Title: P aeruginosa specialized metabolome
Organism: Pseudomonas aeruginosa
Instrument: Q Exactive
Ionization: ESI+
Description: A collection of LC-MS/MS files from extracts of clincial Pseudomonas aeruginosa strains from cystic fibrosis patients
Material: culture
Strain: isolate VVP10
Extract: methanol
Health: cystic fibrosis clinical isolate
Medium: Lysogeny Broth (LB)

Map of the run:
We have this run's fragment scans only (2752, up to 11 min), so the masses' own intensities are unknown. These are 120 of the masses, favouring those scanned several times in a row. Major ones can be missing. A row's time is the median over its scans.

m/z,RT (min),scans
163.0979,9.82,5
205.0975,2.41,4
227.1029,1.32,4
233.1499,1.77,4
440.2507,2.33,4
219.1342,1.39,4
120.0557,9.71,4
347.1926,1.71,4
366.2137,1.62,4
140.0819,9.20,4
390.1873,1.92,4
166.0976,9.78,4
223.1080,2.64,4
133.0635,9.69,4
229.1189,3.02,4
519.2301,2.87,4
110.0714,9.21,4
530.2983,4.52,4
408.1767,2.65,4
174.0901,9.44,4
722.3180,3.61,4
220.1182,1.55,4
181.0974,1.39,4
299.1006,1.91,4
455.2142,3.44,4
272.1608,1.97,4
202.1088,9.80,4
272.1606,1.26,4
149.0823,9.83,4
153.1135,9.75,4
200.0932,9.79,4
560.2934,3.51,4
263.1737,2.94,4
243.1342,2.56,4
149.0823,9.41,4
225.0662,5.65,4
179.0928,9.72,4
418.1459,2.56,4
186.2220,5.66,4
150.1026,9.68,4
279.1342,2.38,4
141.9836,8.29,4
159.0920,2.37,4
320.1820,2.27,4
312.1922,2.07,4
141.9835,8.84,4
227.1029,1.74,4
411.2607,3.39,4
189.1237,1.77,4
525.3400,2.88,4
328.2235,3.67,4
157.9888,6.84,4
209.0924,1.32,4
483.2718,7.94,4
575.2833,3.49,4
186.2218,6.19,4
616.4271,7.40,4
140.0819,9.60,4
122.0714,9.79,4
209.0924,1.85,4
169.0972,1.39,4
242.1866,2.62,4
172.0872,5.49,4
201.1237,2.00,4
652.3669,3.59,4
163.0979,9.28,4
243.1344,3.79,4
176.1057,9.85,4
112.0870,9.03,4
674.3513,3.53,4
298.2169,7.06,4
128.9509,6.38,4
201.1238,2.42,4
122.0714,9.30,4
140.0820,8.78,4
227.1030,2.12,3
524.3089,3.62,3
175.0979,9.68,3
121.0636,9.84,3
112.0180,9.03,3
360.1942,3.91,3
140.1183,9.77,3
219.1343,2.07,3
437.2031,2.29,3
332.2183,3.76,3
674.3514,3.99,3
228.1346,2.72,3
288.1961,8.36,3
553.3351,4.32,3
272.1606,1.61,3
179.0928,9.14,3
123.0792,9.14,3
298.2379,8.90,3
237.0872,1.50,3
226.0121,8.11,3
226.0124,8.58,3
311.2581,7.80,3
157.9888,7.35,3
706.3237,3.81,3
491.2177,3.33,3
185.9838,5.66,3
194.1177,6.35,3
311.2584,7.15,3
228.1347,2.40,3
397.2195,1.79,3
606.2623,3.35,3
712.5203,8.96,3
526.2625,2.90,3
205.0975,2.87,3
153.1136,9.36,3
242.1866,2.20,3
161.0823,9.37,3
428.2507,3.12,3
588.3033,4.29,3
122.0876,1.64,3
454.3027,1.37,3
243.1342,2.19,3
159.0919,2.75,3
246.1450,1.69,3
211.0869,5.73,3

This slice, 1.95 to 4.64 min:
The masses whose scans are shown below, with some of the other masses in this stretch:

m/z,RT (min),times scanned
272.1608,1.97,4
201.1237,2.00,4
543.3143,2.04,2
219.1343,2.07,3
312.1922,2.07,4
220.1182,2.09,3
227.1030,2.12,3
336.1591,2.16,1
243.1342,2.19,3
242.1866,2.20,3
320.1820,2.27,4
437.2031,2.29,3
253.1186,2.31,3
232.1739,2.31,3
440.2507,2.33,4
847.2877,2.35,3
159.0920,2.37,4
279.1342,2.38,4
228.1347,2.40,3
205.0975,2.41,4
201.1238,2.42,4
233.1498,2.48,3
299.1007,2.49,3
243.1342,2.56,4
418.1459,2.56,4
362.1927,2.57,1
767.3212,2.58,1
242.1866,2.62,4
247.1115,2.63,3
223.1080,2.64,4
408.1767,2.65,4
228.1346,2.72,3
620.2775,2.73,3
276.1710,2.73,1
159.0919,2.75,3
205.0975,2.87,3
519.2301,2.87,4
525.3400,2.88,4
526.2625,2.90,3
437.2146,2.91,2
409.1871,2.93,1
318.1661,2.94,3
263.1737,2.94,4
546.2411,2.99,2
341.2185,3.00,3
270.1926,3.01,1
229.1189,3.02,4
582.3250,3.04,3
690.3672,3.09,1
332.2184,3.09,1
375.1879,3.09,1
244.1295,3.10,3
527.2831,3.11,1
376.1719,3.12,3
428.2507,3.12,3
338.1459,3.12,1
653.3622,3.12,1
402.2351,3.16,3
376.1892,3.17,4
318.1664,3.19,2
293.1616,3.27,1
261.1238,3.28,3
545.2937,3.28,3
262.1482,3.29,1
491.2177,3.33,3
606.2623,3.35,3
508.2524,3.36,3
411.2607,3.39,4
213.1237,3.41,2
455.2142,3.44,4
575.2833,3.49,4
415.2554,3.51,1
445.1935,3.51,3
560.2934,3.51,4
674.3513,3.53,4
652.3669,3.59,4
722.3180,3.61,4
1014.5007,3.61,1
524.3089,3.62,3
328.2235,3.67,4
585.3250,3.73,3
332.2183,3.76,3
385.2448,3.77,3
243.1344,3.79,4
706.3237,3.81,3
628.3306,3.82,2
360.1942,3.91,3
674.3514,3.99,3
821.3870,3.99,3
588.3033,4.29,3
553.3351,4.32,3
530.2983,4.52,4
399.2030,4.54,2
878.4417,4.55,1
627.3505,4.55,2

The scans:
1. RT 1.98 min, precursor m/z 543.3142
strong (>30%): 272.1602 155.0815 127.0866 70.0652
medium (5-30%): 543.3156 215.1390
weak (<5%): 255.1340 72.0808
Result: Ion formula C24H43N6O8+; adduct and structure open. Confidence 0.99. Likely class: Polypeptides.
Peak formulas, by exact mass: 543.3156 = C24H43N6O8+ precursor; 272.1602 = C12H22N3O4+; 215.1390 = C10H19N2O3+; 155.0815 = C7H11N2O2+; 127.0866 = C6H11N2O+; 72.0808 = C4H10N+; 70.0652 = C4H8N+

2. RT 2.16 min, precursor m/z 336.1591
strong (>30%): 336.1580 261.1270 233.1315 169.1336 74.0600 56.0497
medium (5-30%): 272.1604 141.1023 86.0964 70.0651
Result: Likely formula C13H25N3O5S ([M+H]+, ion C13H26N3O5S+). Confidence 0.96. Likely class: Polypeptides.
Peak formulas, by exact mass: 336.1580 = C13H26N3O5S+ precursor; 272.1604 = C12H22N3O4+ (CH4OS lost); 261.1270 = C11H21N2O3S+ (C2H5NO2 lost); 233.1315 = C10H21N2O2S+; 169.1336 = C9H17N2O+; 141.1023 = C7H13N2O+; 86.0964 = C5H12N+; 74.0600 = C3H8NO+; 70.0651 = C4H8N+; 56.0497 = C3H6N+

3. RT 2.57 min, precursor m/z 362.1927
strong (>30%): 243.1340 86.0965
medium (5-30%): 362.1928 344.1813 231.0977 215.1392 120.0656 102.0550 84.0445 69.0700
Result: Likely formula C15H27N3O7 ([M+H]+, ion C15H28N3O7+). Confidence 1.00. Likely class: Polypeptides.
Candidates for C15H27N3O7 [M+H]+, with the chance of each: Ile-Glu-Thr, CCC(C)C(N)C(=O)NC(CCC(=O)O)C(=O)NC(C(=O)O)C(C)O 0.25; Leu-Glu-Thr, CC(C)CC(N)C(=O)NC(CCC(=O)O)C(=O)NC(C(=O)O)C(C)O 0.05; none of these 0.70
Peak formulas, by exact mass: 362.1928 = C15H28N3O7+ precursor; 344.1813 = C15H26N3O6+ (H2O lost); 243.1340 = C11H19N2O4+; 231.0977 = C9H15N2O5+; 215.1392 = C10H19N2O3+; 120.0656 = C4H10NO3+; 102.0550 = C4H8NO2+; 86.0965 = C5H12N+; 84.0445 = C4H6NO+; 69.0700 = C5H9+

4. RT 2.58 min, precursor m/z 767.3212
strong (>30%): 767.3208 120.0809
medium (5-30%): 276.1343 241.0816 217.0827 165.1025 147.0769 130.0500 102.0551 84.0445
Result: Ion formula C32H47N8O14+; adduct and structure open. Confidence 0.99. Likely class: Polypeptides.
Peak formulas, by exact mass: 767.3208 = C32H47N8O14+ precursor; 276.1343 = C14H18N3O3+; 241.0816 = C10H13N2O5+; 165.1025 = C9H13N2O+; 147.0769 = C5H11N2O3+; 130.0500 = C5H8NO3+; 120.0809 = C8H10N+; 102.0551 = C4H8NO2+; 84.0445 = C4H6NO+

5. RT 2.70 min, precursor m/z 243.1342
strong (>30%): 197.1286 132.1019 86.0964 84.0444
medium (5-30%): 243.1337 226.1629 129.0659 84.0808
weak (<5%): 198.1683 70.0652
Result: Ion formula C11H19N2O4+; adduct and structure open. Confidence 1.00. Likely class: Carboxylic acids and derivatives.
Peak formulas, by exact mass: 243.1337 = C11H19N2O4+ precursor; 197.1286 = C10H17N2O2+ (CH2O2 lost); 132.1019 = C6H14NO2+; 129.0659 = C5H9N2O2+; 86.0964 = C5H12N+; 84.0808 = C5H10N+; 84.0444 = C4H6NO+; 70.0652 = C4H8N+

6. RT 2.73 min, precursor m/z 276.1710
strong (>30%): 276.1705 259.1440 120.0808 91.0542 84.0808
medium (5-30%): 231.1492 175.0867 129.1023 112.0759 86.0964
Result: Ion formula C15H22N3O2+; adduct and structure open. Confidence 1.00. Likely class: Carboxylic acids and derivatives.
Candidates for C15H21N3O2 [M+H]+, with the chance of each: 3-(4-aminobutyl)-6-benzylpiperazine-2,5-dione, NCCCCC1NC(=O)C(Cc2ccccc2)NC1=O 0.41; none of these 0.59
Peak formulas, by exact mass: 276.1705 = C15H22N3O2+ precursor; 259.1440 = C15H19N2O2+ (NH3 lost); 231.1492 = C14H19N2O+ (CH3NO lost); 175.0867 = C10H11N2O+; 129.1023 = C6H13N2O+; 120.0808 = C8H10N+; 112.0759 = C6H10NO+; 91.0542 = C7H7+; 86.0964 = C5H12N+; 84.0808 = C5H10N+

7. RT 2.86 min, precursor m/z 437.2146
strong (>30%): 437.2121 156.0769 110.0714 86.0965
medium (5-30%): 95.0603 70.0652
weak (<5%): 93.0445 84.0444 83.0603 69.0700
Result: Ion formula C19H29N6O6+; adduct and structure open. Confidence 0.96.
Peak formulas, by exact mass: 437.2121 = C19H29N6O6+ precursor; 156.0769 = C6H10N3O2+; 110.0714 = C5H8N3+; 95.0603 = C5H7N2+; 86.0965 = C5H12N+; 70.0652 = C4H8N+; 69.0700 = C5H9+

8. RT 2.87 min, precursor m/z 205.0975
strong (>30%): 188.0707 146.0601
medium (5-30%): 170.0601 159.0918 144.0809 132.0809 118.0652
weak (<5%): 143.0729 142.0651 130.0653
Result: Putatively Tryptophan (C11H12N2O2, [M+H]+): NC(Cc1c[nH]c2ccccc12)C(=O)O Ambiguous: O=C(O)CNCc1c[nH]c2ccccc12 fits too. (Indoles and derivatives).
Peak formulas, by exact mass: 188.0707 = C11H10NO2+ (NH3 lost); 170.0601 = C11H8NO+ (H2O + NH3 lost); 159.0918 = C10H11N2+ (CH2O2 lost); 146.0601 = C9H8NO+ (C2H5NO lost); 144.0809 = C10H10N+ (CH3NO2 lost); 142.0651 = C10H8N+ (CH5NO2 lost); 132.0809 = C9H10N+ (C2H3NO2 lost); 130.0653 = C9H8N+ (C2H5NO2 lost); 118.0652 = C8H8N+ (C3H5NO2 lost)

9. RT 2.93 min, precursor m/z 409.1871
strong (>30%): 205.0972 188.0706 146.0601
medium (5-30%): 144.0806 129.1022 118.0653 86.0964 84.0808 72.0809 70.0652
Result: Elutes with scan 8, and the two masses fit one molecule, C11H12N2O2, as [M+H]+ there and [2M+H]+ here. That would make the ion C22H25N4O4+.
Peak formulas, by exact mass: 205.0972 = C11H13N2O2+; 188.0706 = C11H10NO2+; 146.0601 = C9H8NO+; 144.0806 = C10H10N+; 129.1022 = C6H13N2O+; 118.0653 = C8H8N+; 86.0964 = C5H12N+; 84.0808 = C5H10N+; 72.0809 = C4H10N+; 70.0652 = C4H8N+

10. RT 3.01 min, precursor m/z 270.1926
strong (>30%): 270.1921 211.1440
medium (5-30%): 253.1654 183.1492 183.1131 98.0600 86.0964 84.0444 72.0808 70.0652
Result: Likely formula C12H23N5O2 ([M+H]+, ion C12H24N5O2+). Confidence 0.96. Likely class: Carboxylic acids and derivatives.
Candidates for C12H23N5O2 [M+H]+, with the chance of each: cyclo(L-Leu-Arg), CC(C)CC1NC(=O)C(CCCNC(=N)N)NC1=O 0.44; CCC(C)C1NC(=O)C(CCCNC(=N)N)NC1=O (in silico) 0.07; none of these 0.49
Peak formulas, by exact mass: 270.1921 = C12H24N5O2+ precursor; 253.1654 = C12H21N4O2+ (NH3 lost); 211.1440 = C11H19N2O2+ (CH5N3 lost); 183.1492 = C10H19N2O+ (C2H5N3O lost); 183.1131 = C9H15N2O2+ (C3H9N3 lost); 98.0600 = C5H8NO+; 86.0964 = C5H12N+; 84.0444 = C4H6NO+; 72.0808 = C4H10N+; 70.0652 = C4H8N+

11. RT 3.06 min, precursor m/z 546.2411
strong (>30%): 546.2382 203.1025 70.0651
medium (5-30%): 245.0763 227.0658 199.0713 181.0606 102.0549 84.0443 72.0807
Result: Likely formula C22H35N5O11 ([M+H]+, ion C22H36N5O11+). Confidence 1.00. Likely class: Polypeptides.
Candidates for C22H35N5O11 [M+H]+, with the chance of each: CC(C)C(NC(=O)C(CCC(=O)O)NC(=O)C(N)CC(=O)O)C(=O)N1CCCC1C(=O)NC(CO)C(=O)O (in silico) 0.13; none of these 0.87
Peak formulas, by exact mass: 546.2382 = C22H36N5O11+ precursor; 245.0763 = C9H13N2O6+; 227.0658 = C9H11N2O5+; 203.1025 = C8H15N2O4+; 199.0713 = C8H11N2O4+; 181.0606 = C8H9N2O3+; 102.0549 = C4H8NO2+; 84.0443 = C4H6NO+; 72.0807 = C4H10N+; 70.0651 = C4H8N+

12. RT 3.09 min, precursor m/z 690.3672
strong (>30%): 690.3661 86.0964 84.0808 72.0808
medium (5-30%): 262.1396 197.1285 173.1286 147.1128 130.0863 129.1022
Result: Likely formula C29H51N7O12 ([M+H]+, ion C29H52N7O12+). Confidence 0.93.
Peak formulas, by exact mass: 690.3661 = C29H52N7O12+ precursor; 262.1396 = C10H20N3O5+; 197.1285 = C10H17N2O2+; 173.1286 = C8H17N2O2+; 147.1128 = C6H15N2O2+; 130.0863 = C6H12NO2+; 129.1022 = C6H13N2O+; 86.0964 = C5H12N+; 84.0808 = C5H10N+; 72.0808 = C4H10N+

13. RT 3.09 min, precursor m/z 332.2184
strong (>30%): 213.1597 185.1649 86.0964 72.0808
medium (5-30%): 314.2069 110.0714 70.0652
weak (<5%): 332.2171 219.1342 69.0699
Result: Likely formula C15H29N3O5 ([M+H]+, ion C15H30N3O5+). Confidence 0.97.
Candidates for C15H29N3O5 [M+H]+, with the chance of each: Leu-Val-Thr, CC(C)CC(N)C(=O)NC(C(=O)NC(C(=O)O)C(C)O)C(C)C 0.09; Ile-Val-Thr, CCC(C)C(N)C(=O)NC(C(=O)NC(C(=O)O)C(C)O)C(C)C 0.03; none of these 0.88
Peak formulas, by exact mass: 332.2171 = C15H30N3O5+ precursor; 314.2069 = C15H28N3O4+ (H2O lost); 213.1597 = C11H21N2O2+; 185.1649 = C10H21N2O+; 110.0714 = C5H8N3+; 86.0964 = C5H12N+; 72.0808 = C4H10N+; 70.0652 = C4H8N+; 69.0699 = C5H9+

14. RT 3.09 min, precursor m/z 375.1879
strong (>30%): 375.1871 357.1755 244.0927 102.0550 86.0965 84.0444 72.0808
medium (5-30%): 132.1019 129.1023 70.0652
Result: Likely formula C15H26N4O7 ([M+H]+, ion C15H27N4O7+). Confidence 0.94. Likely class: Polypeptides.
Peak formulas, by exact mass: 375.1871 = C15H27N4O7+ precursor; 244.0927 = C9H14N3O5+; 132.1019 = C6H14NO2+; 129.1023 = C6H13N2O+; 102.0550 = C4H8NO2+; 86.0965 = C5H12N+; 84.0444 = C4H6NO+; 72.0808 = C4H10N+; 70.0652 = C4H8N+

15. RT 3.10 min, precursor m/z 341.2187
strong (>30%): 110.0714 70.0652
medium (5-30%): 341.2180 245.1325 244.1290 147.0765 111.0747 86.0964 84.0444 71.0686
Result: Likely formula C16H28N4O4 ([M+H]+, ion C16H29N4O4+). Confidence 0.98.
Peak formulas, by exact mass: 341.2180 = C16H29N4O4+ precursor; 244.1290 = C10H18N3O4+ (C6H11N lost); 147.0765 = C5H11N2O3+; 110.0714 = C5H8N3+; 86.0964 = C5H12N+; 84.0444 = C4H6NO+; 70.0652 = C4H8N+

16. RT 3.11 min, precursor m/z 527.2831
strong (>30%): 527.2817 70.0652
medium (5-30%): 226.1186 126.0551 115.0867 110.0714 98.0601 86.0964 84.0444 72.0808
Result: Likely formula C23H38N6O8 ([M+H]+, ion C23H39N6O8+). Confidence 0.95.
Candidates for C23H38N6O8 [M+H]+, with the chance of each: CC(C)C(NC(=O)C(CO)NC(=O)C(CCC(N)=O)NC(=O)C1CCCN1C(=O)C1CCCN1)C(=O)O (in silico) 0.22; none of these 0.78
Peak formulas, by exact mass: 527.2817 = C23H39N6O8+ precursor; 226.1186 = C10H16N3O3+; 126.0551 = C6H8NO2+; 115.0867 = C5H11N2O+; 110.0714 = C5H8N3+; 98.0601 = C5H8NO+; 86.0964 = C5H12N+; 84.0444 = C4H6NO+; 72.0808 = C4H10N+; 70.0652 = C4H8N+

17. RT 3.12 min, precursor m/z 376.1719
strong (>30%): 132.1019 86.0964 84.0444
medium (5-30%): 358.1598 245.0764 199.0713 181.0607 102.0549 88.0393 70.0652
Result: [M+H]+ of C15H25N3O8; a weak lead is Glu-Asp-Ile, CCC(C)C(NC(=O)C(CC(=O)O)NC(=O)C(N)CCC(=O)O)C(=O)O or something close to it. Confidence 0.52. Likely class: Polypeptides.
Candidates for C15H25N3O8 [M+H]+, with the chance of each: Glu-Asp-Ile, CCC(C)C(NC(=O)C(CC(=O)O)NC(=O)C(N)CCC(=O)O)C(=O)O 0.28; Glu-Asp-Leu, CC(C)CC(NC(=O)C(CC(=O)O)NC(=O)C(N)CCC(=O)O)C(=O)O 0.05; none of these 0.67
Peak formulas, by exact mass: 358.1598 = C15H24N3O7+ (H2O lost); 245.0764 = C9H13N2O6+; 199.0713 = C8H11N2O4+; 181.0607 = C8H9N2O3+; 132.1019 = C6H14NO2+; 102.0549 = C4H8NO2+; 88.0393 = C3H6NO2+; 86.0964 = C5H12N+; 84.0444 = C4H6NO+; 70.0652 = C4H8N+

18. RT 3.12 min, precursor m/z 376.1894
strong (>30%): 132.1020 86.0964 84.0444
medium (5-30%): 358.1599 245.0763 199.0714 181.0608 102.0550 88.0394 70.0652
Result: Tentative composition C16H30N3O5S+. This scan alone may not settle the call. Confidence 0.53.
Peak formulas, by exact mass: 199.0714 = C8H11N2O4+; 181.0608 = C8H9N2O3+; 132.1020 = C6H14NO2+; 102.0550 = C4H8NO2+; 88.0394 = C3H6NO2+; 86.0964 = C5H12N+; 84.0444 = C4H6NO+; 70.0652 = C4H8N+

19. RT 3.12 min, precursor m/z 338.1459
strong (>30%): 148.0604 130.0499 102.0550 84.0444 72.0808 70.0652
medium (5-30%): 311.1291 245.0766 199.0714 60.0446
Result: Level 4: C14H19N5O5 | [M+H]+.
Peak formulas, by exact mass: 199.0714 = C8H11N2O4+; 148.0604 = C5H10NO4+; 130.0499 = C5H8NO3+; 102.0550 = C4H8NO2+; 84.0444 = C4H6NO+; 72.0808 = C4H10N+; 70.0652 = C4H8N+; 60.0446 = C2H6NO+

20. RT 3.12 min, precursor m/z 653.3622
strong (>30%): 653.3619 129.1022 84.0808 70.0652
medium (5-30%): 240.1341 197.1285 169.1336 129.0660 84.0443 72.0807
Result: Ion formula C29H49N8O9+; adduct and structure open. Confidence 0.99.
Peak formulas, by exact mass: 653.3619 = C29H49N8O9+ precursor; 240.1341 = C11H18N3O3+; 197.1285 = C10H17N2O2+; 169.1336 = C9H17N2O+; 129.1022 = C6H13N2O+; 129.0660 = C5H9N2O2+; 84.0808 = C5H10N+; 84.0443 = C4H6NO+; 72.0807 = C4H10N+; 70.0652 = C4H8N+

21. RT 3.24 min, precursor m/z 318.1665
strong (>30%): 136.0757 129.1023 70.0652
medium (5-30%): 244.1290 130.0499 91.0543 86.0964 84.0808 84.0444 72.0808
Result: Likely formula C13H23N3O6 ([M+H]+, ion C13H24N3O6+). This scan alone may not settle the call. Confidence 0.81.
Candidates for C13H23N3O6 [M+H]+, with the chance of each: Glu-Gly-Leu, CC(C)CC(NC(=O)CNC(=O)C(N)CCC(=O)O)C(=O)O 0.13; Glu-Gly-Ile, CCC(C)C(NC(=O)CNC(=O)C(N)CCC(=O)O)C(=O)O 0.07; none of these 0.80
Peak formulas, by exact mass: 244.1290 = C10H18N3O4+ (C3H6O2 lost); 136.0757 = C8H10NO+; 130.0499 = C5H8NO3+; 129.1023 = C6H13N2O+; 91.0543 = C7H7+; 86.0964 = C5H12N+; 84.0808 = C5H10N+; 84.0444 = C4H6NO+; 72.0808 = C4H10N+; 70.0652 = C4H8N+

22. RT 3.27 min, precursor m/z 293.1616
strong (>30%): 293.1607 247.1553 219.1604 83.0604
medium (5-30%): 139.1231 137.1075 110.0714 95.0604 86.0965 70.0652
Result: Ion formula C14H21N4O3+; adduct and structure open. Confidence 0.94. Likely class: Carboxylic acids and derivatives. This scan alone may not settle the call.
Peak formulas, by exact mass: 293.1607 = C14H21N4O3+ precursor; 247.1553 = C13H19N4O+ (CH2O2 lost); 219.1604 = C12H19N4+ (C2H2O3 lost); 139.1231 = C8H15N2+; 137.1075 = C8H13N2+; 110.0714 = C5H8N3+; 95.0604 = C5H7N2+; 86.0965 = C5H12N+; 83.0604 = C4H7N2+; 70.0652 = C4H8N+

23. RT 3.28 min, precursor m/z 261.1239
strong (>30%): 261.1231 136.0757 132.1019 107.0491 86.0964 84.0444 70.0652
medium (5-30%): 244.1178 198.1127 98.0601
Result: [M+H]+ of C14H16N2O3; probably cyclo(tyrosyl-prolyl), O=C1NC(Cc2ccc(O)cc2)C(=O)N2CCCC12 or a near isomer. Confidence 0.86. Likely class: Carboxylic acids and derivatives.
Peak formulas, by exact mass: 261.1231 = C14H17N2O3+ precursor; 136.0757 = C8H10NO+; 107.0491 = C7H7O+; 98.0601 = C5H8NO+; 86.0964 = C5H12N+; 84.0444 = C4H6NO+; 70.0652 = C4H8N+

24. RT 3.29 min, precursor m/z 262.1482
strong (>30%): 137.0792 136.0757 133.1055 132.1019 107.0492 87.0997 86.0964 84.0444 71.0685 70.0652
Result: [M+H]+ of C11H20N2O5; a weak lead is gamma-Glutamylleucine, CC(C)CC(NC(=O)CCC(N)C(=O)O)C(=O)O or something close to it. Confidence 0.63. Likely class: Carboxylic acids and derivatives. The selected precursor is its M+1 isotope peak.

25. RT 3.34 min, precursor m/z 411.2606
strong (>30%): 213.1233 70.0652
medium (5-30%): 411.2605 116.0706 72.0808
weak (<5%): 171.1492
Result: [M+H]+ of C20H34N4O5; probably CC(C)C(N)C(=O)NC(C(=O)N1CCCC1C(=O)N1CCCC1C(=O)O)C(C)C or a near isomer. Confidence 0.75. Likely class: Polypeptides.
Peak formulas, by exact mass: 411.2605 = C20H35N4O5+ precursor; 213.1233 = C10H17N2O3+; 171.1492 = C9H19N2O+; 116.0706 = C5H10NO2+; 72.0808 = C4H10N+; 70.0652 = C4H8N+

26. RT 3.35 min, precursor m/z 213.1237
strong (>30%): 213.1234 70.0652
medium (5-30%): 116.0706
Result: [M+H]+ of C10H16N2O3; probably Pro-Pro, O=C(O)C1CCCN1C(=O)C1CCCN1 or a near isomer. Confidence 0.77. Likely class: Carboxylic acids and derivatives.
Peak formulas, by exact mass: 213.1234 = C10H17N2O3+ precursor; 116.0706 = C5H10NO2+ (C5H7NO lost); 70.0652 = C4H8N+

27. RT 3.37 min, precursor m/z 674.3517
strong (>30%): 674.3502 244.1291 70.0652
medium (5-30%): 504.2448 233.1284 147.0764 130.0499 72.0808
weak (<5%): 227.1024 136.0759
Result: [M+H]+ of C32H47N7O9; a weak lead is CC(N)C(=O)NC(C(=O)N1CCCC1C(=O)NC(Cc1ccc(O)cc1)C(=O)N1CCCC1C(=O)NC(CCC(N)=O)C(=O)O)C(C)C or something close to it. Confidence 0.56.
Peak formulas, by exact mass: 674.3502 = C32H48N7O9+ precursor; 504.2448 = C24H34N5O7+; 244.1291 = C10H18N3O4+; 233.1284 = C13H17N2O2+; 227.1024 = C10H15N2O4+; 147.0764 = C5H11N2O3+; 136.0759 = C8H10NO+; 130.0499 = C5H8NO3+; 72.0808 = C4H10N+; 70.0652 = C4H8N+

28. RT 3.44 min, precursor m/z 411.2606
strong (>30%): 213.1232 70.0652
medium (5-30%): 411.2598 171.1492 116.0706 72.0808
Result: [M+H]+ of C20H34N4O5; probably CC(C)C(N)C(=O)NC(C(=O)N1CCCC1C(=O)N1CCCC1C(=O)O)C(C)C or a near isomer. Confidence 0.75. Likely class: Polypeptides.
Peak formulas, by exact mass: 411.2598 = C20H35N4O5+ precursor; 213.1232 = C10H17N2O3+; 171.1492 = C9H19N2O+; 116.0706 = C5H10NO2+; 72.0808 = C4H10N+; 70.0652 = C4H8N+

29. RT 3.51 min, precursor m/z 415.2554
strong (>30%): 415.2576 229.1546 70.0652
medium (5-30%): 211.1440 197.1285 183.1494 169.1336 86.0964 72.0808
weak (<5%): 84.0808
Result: Likely formula C19H34N4O6 ([M+H]+, ion C19H35N4O6+). Confidence 0.75.
Peak formulas, by exact mass: 415.2576 = C19H35N4O6+ precursor; 229.1546 = C11H21N2O3+; 211.1440 = C11H19N2O2+; 197.1285 = C10H17N2O2+; 183.1494 = C10H19N2O+; 169.1336 = C9H17N2O+; 86.0964 = C5H12N+; 84.0808 = C5H10N+; 72.0808 = C4H10N+; 70.0652 = C4H8N+

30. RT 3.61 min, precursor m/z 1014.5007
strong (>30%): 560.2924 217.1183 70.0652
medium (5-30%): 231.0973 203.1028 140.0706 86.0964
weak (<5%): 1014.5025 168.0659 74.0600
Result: By mass alone: 140.0706 C7H10NO2+, 86.0964 C5H12N+, 70.0652 C4H8N+. No confident formula. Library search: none.

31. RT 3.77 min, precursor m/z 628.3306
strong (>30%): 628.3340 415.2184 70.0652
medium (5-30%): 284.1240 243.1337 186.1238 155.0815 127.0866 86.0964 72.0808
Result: By mass alone: 155.0815 C7H11N2O2+, 127.0866 C6H11N2O+, 86.0964 C5H12N+, 72.0808 C4H10N+, 70.0652 C4H8N+. No confident formula. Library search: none.

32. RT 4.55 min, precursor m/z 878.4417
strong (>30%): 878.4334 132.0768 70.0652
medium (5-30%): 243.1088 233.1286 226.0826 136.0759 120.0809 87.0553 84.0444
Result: By mass alone: 136.0759 C8H10NO+, 120.0809 C8H10N+, 87.0553 C3H7N2O+, 84.0444 C4H6NO+, 70.0652 C4H8N+. No confident formula. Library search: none.

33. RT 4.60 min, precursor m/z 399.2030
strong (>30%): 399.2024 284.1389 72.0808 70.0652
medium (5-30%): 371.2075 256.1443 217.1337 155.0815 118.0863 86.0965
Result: Likely formula C21H26N4O4 ([M+H]+, ion C21H27N4O4+). Confidence 0.81.
Peak formulas, by exact mass: 399.2024 = C21H27N4O4+ precursor; 371.2075 = C20H27N4O3+ (CO lost); 284.1389 = C16H18N3O2+; 256.1443 = C15H18N3O+; 217.1337 = C13H17N2O+; 155.0815 = C7H11N2O2+; 118.0863 = C5H12NO2+; 86.0965 = C5H12N+; 72.0808 = C4H10N+; 70.0652 = C4H8N+

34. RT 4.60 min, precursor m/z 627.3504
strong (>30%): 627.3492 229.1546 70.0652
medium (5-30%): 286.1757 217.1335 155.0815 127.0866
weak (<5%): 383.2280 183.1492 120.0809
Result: [M+H]+ of C32H46N6O7; probably Isoleucine, L-prolyl-phenylalanyl-prolylglycyl-prolyl-, CCC(C)C(NC(=O)C1CCCN1C(=O)CNC(=O)C1CCCN1C(=O)C(Cc1ccccc1)NC(=O)C1CCCN1)C(=O)O or a near isomer. Confidence 0.74. Likely class: Polypeptides.
Peak formulas, by exact mass: 627.3492 = C32H47N6O7+ precursor; 383.2280 = C18H31N4O5+; 286.1757 = C13H24N3O4+; 229.1546 = C11H21N2O3+; 217.1335 = C13H17N2O+; 155.0815 = C7H11N2O2+; 127.0866 = C6H11N2O+; 120.0809 = C8H10N+; 70.0652 = C4H8N+

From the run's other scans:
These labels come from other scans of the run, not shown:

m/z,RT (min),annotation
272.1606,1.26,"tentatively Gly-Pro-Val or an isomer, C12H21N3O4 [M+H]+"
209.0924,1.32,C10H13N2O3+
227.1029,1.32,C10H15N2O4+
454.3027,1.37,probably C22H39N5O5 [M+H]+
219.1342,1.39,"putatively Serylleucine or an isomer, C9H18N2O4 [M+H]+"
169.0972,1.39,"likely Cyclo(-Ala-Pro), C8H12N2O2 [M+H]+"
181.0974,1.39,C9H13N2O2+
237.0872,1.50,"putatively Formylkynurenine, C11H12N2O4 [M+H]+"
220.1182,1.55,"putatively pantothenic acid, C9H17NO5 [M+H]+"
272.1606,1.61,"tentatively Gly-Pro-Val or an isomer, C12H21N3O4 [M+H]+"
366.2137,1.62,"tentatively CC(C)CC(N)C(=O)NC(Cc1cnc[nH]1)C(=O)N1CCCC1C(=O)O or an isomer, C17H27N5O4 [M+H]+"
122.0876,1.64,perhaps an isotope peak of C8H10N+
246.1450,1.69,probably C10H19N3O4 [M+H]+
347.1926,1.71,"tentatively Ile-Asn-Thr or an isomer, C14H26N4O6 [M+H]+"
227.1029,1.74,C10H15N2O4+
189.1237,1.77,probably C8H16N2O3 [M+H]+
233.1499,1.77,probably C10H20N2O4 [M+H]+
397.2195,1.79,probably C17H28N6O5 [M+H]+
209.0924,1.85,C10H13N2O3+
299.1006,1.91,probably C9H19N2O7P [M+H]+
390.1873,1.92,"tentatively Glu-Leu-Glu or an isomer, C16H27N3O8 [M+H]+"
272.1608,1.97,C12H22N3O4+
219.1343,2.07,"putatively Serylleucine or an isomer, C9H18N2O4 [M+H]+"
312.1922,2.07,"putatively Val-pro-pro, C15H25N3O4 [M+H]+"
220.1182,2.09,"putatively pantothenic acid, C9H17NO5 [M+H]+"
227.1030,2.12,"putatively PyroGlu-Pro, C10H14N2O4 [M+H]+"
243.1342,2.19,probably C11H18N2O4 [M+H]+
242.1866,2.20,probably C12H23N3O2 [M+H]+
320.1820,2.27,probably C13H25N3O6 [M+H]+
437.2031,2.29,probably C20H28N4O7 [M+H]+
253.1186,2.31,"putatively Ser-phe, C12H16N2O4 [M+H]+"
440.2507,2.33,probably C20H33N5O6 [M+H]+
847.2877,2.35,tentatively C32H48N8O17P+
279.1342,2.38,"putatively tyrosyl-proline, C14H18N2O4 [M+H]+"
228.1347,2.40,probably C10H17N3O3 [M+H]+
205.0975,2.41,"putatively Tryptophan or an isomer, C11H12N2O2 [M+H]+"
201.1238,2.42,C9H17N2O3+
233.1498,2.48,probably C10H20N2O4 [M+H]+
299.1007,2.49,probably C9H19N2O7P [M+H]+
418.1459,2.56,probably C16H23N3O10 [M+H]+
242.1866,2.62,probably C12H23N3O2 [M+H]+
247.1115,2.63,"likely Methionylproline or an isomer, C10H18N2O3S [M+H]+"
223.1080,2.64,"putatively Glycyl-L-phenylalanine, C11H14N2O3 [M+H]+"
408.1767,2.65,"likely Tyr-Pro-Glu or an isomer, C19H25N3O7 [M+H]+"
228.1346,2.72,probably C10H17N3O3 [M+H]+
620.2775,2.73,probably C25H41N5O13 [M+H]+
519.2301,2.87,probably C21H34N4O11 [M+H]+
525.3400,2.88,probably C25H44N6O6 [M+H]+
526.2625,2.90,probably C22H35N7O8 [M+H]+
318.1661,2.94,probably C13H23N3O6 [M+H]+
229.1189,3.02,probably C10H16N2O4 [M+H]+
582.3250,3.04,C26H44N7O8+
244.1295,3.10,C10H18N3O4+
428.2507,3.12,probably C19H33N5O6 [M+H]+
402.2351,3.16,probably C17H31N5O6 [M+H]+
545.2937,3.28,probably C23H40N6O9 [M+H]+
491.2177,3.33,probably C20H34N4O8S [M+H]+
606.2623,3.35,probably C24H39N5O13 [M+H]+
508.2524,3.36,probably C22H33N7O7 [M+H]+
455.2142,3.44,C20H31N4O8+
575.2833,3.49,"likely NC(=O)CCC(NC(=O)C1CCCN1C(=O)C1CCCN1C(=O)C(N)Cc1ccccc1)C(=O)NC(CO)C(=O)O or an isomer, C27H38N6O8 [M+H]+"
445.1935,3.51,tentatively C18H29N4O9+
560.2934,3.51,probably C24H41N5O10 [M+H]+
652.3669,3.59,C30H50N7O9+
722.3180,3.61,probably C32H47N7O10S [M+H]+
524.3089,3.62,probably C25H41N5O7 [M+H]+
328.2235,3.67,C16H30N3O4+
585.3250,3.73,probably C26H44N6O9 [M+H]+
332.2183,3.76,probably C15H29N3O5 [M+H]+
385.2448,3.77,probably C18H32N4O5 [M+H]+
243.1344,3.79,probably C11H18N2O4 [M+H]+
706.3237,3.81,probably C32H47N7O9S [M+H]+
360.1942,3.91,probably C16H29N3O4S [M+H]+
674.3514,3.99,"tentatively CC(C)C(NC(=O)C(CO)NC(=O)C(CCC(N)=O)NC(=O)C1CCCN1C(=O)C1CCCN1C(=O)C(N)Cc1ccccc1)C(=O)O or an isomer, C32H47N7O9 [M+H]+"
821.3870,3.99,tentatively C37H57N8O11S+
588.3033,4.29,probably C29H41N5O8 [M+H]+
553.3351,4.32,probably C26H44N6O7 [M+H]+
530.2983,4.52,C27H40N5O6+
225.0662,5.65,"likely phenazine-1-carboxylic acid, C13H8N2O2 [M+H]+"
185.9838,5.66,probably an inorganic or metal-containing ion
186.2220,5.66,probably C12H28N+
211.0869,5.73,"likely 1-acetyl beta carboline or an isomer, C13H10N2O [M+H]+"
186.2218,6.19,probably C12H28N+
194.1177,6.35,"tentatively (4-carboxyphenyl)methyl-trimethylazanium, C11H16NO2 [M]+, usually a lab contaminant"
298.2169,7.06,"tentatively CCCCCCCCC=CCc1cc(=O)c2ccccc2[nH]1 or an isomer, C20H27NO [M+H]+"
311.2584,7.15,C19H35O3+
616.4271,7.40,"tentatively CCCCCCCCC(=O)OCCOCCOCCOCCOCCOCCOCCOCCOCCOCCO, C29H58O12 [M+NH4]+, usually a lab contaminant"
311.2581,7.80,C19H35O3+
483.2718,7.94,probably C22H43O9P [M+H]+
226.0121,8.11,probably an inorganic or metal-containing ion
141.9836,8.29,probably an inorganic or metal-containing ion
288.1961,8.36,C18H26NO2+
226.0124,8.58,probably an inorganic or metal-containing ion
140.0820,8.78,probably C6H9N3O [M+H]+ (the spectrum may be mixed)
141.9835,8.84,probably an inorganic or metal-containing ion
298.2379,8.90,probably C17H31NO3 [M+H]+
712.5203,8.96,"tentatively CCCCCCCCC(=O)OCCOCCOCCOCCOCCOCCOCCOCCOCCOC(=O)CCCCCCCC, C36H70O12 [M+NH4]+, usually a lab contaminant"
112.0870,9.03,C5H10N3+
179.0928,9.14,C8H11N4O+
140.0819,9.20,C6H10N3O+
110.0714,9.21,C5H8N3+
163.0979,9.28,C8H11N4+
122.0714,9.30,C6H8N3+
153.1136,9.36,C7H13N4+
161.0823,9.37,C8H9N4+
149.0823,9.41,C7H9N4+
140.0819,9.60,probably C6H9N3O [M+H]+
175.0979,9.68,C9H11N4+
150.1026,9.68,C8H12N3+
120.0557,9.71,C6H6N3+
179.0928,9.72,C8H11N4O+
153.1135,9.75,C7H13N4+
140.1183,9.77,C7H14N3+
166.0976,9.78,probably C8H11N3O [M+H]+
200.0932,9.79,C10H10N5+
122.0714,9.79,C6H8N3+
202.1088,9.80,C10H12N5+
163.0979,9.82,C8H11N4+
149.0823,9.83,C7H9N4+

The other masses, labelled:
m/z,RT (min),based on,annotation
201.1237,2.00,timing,probably [M+H-H2O]+ of the molecule that gives 219.1343 (putatively Serylleucine or an isomer)
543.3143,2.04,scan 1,C24H43N6O8+
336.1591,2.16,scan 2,probably C13H25N3O5S [M+H]+
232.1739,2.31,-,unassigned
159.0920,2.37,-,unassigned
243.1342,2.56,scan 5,C11H19N2O4+
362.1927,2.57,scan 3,probably C15H27N3O7 [M+H]+
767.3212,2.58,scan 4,C32H47N8O14+
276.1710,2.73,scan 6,C15H22N3O2+
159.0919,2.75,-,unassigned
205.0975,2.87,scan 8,"putatively Tryptophan or an isomer, C11H12N2O2 [M+H]+"
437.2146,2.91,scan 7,C19H29N6O6+
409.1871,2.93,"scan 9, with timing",probably [2M+H]+ of the molecule that gives 205.0975 (putatively Tryptophan or an isomer)
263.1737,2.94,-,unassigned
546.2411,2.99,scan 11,probably C22H35N5O11 [M+H]+
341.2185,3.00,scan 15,probably C16H28N4O4 [M+H]+
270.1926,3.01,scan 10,probably C12H23N5O2 [M+H]+
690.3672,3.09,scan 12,probably C29H51N7O12 [M+H]+
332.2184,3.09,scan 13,probably C15H29N3O5 [M+H]+
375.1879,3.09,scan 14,probably C15H26N4O7 [M+H]+
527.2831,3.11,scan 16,probably C23H38N6O8 [M+H]+
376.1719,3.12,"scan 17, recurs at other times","tentatively Glu-Asp-Ile or an isomer, C15H25N3O8 [M+H]+ (perhaps background, or a peak's tail)"
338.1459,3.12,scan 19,probably C14H19N5O5 [M+H]+
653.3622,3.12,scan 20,C29H49N8O9+
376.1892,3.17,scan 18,tentatively C16H30N3O5S+
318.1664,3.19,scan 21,probably C13H23N3O6 [M+H]+
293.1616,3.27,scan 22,probably C14H21N4O3+
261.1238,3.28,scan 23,"likely cyclo(tyrosyl-prolyl) or an isomer, C14H16N2O3 [M+H]+"
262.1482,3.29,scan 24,perhaps an isotope peak of C11H21N2O5+
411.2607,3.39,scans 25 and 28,"likely CC(C)C(N)C(=O)NC(C(=O)N1CCCC1C(=O)N1CCCC1C(=O)O)C(C)C or an isomer, C20H34N4O5 [M+H]+"
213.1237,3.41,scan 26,"likely Pro-Pro or an isomer, C10H16N2O3 [M+H]+"
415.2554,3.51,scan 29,probably C19H34N4O6 [M+H]+
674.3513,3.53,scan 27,"tentatively CC(N)C(=O)NC(C(=O)N1CCCC1C(=O)NC(Cc1ccc(O)cc1)C(=O)N1CCCC1C(=O)NC(CCC(N)=O)C(=O)O)C(C)C or an isomer, C32H47N7O9 [M+H]+"
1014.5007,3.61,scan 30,unassigned
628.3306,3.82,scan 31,unassigned
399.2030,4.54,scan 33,probably C21H26N4O4 [M+H]+
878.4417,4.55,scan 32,unassigned
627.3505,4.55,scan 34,"likely Isoleucine, L-prolyl-phenylalanyl-prolylglycyl-prolyl- or an isomer, C32H46N6O7 [M+H]+"
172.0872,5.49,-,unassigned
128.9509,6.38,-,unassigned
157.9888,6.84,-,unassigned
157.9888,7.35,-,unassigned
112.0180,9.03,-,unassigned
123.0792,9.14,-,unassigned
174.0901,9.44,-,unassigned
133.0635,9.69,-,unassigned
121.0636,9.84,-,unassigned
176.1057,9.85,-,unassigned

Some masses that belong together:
- At 2.07 min, 2 masses probably come from one molecule, putatively Serylleucine or an isomer (C9H18N2O4): 219.1343 [M+H]+ and 201.1237 [M+H-H2O]+.
- At 2.87 min, 2 masses probably come from one molecule, putatively Tryptophan or an isomer (C11H12N2O2): 205.0975 [M+H]+ and 409.1871 [2M+H]+.